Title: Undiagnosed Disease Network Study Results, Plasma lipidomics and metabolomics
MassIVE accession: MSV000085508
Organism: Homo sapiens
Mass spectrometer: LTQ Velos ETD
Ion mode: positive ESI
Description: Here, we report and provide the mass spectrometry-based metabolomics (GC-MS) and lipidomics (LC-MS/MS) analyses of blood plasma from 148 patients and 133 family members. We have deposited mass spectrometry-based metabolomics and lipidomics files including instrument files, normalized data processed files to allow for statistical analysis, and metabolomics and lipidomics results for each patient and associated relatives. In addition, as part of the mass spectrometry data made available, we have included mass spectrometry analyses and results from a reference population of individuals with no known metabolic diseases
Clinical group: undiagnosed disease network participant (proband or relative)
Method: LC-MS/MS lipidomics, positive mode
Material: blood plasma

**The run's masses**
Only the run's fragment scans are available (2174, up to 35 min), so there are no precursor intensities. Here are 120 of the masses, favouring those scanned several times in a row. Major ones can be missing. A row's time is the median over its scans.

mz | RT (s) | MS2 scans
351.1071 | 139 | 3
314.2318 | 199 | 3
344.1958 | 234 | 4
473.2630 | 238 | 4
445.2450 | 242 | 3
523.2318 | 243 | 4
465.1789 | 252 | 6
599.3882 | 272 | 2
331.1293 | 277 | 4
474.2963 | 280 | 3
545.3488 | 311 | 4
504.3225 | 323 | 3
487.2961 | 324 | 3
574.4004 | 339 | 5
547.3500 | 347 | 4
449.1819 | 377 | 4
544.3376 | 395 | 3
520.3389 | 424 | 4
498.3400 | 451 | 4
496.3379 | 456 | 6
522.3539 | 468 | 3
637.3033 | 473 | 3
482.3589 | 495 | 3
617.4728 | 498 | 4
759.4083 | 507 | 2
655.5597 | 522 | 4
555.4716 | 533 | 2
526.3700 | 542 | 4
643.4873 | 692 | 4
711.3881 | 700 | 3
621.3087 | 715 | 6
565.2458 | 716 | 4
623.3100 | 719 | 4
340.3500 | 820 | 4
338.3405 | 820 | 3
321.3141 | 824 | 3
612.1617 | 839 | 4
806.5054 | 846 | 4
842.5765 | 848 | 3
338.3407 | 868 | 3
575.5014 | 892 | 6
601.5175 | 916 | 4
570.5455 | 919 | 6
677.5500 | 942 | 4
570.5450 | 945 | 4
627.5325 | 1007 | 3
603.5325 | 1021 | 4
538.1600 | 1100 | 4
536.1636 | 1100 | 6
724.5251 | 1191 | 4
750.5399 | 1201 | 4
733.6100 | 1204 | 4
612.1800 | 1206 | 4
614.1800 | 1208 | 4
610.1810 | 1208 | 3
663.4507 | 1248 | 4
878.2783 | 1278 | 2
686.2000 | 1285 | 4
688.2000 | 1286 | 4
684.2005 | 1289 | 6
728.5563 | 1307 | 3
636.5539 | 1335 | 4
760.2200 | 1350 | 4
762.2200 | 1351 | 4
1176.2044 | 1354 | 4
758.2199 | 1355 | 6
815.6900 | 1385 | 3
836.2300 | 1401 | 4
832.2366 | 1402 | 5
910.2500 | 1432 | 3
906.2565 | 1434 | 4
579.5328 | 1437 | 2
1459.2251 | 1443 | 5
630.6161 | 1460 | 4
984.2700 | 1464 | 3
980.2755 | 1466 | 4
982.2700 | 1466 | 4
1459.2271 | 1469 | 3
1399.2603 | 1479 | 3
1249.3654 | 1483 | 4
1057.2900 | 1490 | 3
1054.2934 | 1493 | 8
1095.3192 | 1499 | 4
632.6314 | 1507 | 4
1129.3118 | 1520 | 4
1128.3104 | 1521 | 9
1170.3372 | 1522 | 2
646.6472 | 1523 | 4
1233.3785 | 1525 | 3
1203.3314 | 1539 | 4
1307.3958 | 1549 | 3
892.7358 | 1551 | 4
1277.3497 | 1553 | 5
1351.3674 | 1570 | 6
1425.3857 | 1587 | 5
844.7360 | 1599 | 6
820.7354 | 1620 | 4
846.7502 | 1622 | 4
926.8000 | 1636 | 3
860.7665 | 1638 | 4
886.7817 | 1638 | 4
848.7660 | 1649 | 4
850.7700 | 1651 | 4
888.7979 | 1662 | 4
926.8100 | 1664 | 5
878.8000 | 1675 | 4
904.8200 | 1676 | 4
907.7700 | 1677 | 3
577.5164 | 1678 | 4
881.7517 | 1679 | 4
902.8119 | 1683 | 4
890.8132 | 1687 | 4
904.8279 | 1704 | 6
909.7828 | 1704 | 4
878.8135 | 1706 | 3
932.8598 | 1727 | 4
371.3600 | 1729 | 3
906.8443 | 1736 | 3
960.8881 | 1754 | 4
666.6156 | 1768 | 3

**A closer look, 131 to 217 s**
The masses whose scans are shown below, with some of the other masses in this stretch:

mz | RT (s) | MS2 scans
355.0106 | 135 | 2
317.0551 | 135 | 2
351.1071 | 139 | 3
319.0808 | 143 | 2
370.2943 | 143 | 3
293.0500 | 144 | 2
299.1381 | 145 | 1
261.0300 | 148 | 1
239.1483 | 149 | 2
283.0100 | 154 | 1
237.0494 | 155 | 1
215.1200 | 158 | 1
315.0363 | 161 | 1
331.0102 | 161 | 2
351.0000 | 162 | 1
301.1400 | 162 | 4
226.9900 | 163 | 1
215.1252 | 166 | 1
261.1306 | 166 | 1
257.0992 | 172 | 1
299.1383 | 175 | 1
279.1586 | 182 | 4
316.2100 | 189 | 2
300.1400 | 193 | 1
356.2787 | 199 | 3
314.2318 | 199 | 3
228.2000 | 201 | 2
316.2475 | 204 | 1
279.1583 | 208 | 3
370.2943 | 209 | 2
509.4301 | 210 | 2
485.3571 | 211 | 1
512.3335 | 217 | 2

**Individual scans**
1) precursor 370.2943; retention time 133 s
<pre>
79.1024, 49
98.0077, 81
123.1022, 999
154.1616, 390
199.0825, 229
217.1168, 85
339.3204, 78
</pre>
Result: Ion formula probably C21H40NO4+. A better scan would help confirm this. Much of the strong signal is not assigned to this ion.

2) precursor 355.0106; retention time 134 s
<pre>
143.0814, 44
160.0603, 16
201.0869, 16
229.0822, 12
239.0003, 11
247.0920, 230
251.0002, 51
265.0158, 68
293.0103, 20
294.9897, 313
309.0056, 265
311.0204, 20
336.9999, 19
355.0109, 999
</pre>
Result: Neutral losses: CH2O2 to 309.0056, C2H4O2 to 294.9897. Low-mass fragments fit 143.0814 C6H11N2O2+.

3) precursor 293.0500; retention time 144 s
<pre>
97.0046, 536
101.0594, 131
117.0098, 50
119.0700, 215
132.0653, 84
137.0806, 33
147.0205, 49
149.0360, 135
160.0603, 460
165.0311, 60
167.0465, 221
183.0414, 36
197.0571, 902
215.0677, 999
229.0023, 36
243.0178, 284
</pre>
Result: Low-mass fragments fit 119.0700 C5H11O3+, 101.0594 C5H9O2+.

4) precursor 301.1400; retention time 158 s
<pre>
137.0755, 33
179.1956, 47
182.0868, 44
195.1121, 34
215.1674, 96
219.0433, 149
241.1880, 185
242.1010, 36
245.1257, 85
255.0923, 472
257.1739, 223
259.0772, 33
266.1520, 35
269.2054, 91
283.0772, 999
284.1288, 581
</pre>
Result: The ion is C16H22NaO4+. Another ion of the same compound would help confirm this. Much of the strong signal is not assigned to this ion.

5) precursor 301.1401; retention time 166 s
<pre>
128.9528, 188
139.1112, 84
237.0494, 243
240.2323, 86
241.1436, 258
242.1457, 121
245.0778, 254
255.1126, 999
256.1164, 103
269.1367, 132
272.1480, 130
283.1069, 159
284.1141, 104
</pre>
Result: Neutral losses: NH3 to 284.1141, C4H8 to 245.0778.

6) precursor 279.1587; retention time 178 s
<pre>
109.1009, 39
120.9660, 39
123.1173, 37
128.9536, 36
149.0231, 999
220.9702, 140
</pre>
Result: Likely formula C16H22O4 ([M+H]+, ion C16H23O4+). (p = 0.88). Class: Benzene and substituted derivatives.
Assigned peaks: 149.0231 C8H5O3+ (loss of C8H18O)

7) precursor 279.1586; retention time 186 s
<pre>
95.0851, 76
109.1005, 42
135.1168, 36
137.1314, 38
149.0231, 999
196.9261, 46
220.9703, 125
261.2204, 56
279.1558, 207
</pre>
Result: Likely formula C16H22O4 ([M+H]+, ion C16H23O4+). (p = 0.93).
Assigned peaks: 95.0851 C7H11+ (loss of C9H12O4); 109.1005 C8H13+ (loss of C8H10O4); 149.0231 C8H5O3+ (loss of C8H18O); 279.1558 C16H23O4+ precursor

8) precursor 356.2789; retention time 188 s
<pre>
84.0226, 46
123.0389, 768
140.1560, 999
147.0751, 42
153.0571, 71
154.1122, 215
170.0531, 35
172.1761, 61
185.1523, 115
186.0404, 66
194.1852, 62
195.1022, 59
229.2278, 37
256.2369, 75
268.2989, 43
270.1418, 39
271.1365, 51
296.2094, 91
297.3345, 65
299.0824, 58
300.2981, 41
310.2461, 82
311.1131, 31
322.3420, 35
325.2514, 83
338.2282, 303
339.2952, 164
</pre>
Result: Ion formula probably C20H38NO4+.

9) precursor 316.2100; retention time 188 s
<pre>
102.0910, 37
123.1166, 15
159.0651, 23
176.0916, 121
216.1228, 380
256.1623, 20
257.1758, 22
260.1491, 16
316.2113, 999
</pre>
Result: Likely formula C16H29NO5 ([M+H]+, ion C16H30NO5+). (p = 0.77).
Chance of each structure for C16H29NO5 [M+H]+: 0.37 COC(=O)CCC(=O)OCCN1C(C)(C)CC(O)CC1(C)C; 0.17 C=C(CC(=O)OC)OOCCN1C(C)(C)CC(O)CC1(C)C; 0.46 something else
Assigned peaks: 102.0910 C5H12NO+; 123.1166 C9H15+ (loss of C7H15NO5); 159.0651 C7H11O4+ (loss of C9H19NO); 176.0916 C7H14NO4+ (loss of C9H16O); 216.1228 C10H18NO4+ (loss of C6H12O); 260.1491 C12H22NO5+ (loss of C4H8); 316.2113 C16H30NO5+ precursor

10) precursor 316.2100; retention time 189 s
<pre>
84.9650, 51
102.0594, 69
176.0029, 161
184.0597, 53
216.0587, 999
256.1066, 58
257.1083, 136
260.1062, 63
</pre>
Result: Ion formula probably C16H30NO5+. A better scan would help confirm this. Much of the strong signal is not assigned to this ion.

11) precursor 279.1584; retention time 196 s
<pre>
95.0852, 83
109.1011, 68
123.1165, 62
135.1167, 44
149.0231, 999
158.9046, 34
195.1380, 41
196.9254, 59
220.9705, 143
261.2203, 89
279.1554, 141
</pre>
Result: Likely formula C16H22O4 ([M+H]+, ion C16H23O4+). (p = 0.93).
Assigned peaks: 95.0852 C7H11+ (loss of C9H12O4); 109.1011 C8H13+ (loss of C8H10O4); 123.1165 C9H15+ (loss of C7H8O4); 135.1167 C10H15+ (loss of C6H8O4); 149.0231 C8H5O3+ (loss of C8H18O); 195.1380 C12H19O2+ (loss of C4H4O2); 279.1554 C16H23O4+ precursor

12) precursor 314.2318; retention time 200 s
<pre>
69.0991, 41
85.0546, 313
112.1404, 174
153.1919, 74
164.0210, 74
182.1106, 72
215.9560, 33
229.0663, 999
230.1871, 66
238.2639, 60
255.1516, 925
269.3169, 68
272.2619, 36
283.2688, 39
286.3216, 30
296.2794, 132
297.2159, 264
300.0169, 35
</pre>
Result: The ion is C17H32NO4+. A better scan would help confirm this. Much of the strong signal is not assigned to this ion.

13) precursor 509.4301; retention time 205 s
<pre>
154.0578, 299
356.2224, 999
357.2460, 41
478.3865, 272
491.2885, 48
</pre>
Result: Ion formula probably C30H57N2O4+. A better scan would help confirm this.

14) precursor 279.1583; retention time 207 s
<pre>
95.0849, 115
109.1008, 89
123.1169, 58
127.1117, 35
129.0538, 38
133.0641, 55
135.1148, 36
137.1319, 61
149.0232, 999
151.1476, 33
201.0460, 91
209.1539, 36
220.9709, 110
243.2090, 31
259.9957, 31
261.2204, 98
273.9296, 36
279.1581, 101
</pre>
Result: Likely formula C16H22O4 ([M+H]+, ion C16H23O4+). (p = 0.87).
Chance of each structure for C16H22O4 [M+H]+: 0.09 Dibutyl phthalate, CCCCOC(=O)c1ccccc1C(=O)OCCCC; 0.03 Octyl hydrogen phthalate, CCCCCCCCOC(=O)c1ccccc1C(=O)O; 0.88 something else
Assigned peaks: 95.0849 C7H11+ (loss of C9H12O4); 109.1008 C8H13+ (loss of C8H10O4); 123.1169 C9H15+ (loss of C7H8O4); 133.0641 C9H9O+ (loss of C7H14O3); 137.1319 C10H17+ (loss of C6H6O4); 149.0232 C8H5O3+ (loss of C8H18O); 279.1581 C16H23O4+ precursor

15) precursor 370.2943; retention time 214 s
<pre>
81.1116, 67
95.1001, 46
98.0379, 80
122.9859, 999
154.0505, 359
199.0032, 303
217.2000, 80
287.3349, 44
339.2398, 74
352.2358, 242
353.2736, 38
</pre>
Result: Ion formula probably C21H40NO4+. A better scan would help confirm this.

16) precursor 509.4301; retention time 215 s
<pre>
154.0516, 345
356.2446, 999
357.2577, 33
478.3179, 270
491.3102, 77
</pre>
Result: Ion formula probably C30H57N2O4+. A better scan would help confirm this.

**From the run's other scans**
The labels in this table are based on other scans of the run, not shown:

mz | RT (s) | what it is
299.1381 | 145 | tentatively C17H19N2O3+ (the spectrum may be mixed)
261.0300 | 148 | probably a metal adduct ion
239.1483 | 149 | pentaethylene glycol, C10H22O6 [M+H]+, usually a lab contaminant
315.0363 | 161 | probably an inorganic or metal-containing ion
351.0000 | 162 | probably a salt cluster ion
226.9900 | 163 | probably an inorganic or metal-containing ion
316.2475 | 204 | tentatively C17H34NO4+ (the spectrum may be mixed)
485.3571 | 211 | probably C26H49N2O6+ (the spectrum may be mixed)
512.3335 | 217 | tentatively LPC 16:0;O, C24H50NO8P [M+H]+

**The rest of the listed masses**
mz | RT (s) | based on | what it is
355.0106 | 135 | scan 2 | unknown
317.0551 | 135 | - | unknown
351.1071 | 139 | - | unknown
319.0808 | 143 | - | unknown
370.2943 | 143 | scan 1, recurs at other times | tentatively C21H40NO4+ (the spectrum may be mixed) (perhaps background, or a peak's tail)
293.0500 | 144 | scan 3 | unknown
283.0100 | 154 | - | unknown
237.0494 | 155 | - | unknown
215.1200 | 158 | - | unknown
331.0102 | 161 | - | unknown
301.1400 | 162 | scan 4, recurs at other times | probably C16H22NaO4+ (the spectrum may be mixed) (perhaps background, or a peak's tail)
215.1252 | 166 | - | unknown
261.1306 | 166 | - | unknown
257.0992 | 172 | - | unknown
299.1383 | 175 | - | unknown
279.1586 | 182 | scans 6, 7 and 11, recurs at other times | probably C16H22O4 [M+H]+ (perhaps background, or a peak's tail)
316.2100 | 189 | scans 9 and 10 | probably C16H29NO5 [M+H]+
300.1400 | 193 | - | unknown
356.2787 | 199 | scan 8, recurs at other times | tentatively C20H38NO4+ (perhaps background, or a peak's tail)
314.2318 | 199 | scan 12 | probably C17H32NO4+ (the spectrum may be mixed)
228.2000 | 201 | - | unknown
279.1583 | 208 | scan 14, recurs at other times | probably C16H22O4 [M+H]+ (perhaps background, or a peak's tail)
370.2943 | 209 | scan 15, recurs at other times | tentatively C21H40NO4+ (perhaps background, or a peak's tail)
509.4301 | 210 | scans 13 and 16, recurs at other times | tentatively C30H57N2O4+ (perhaps background, or a peak's tail)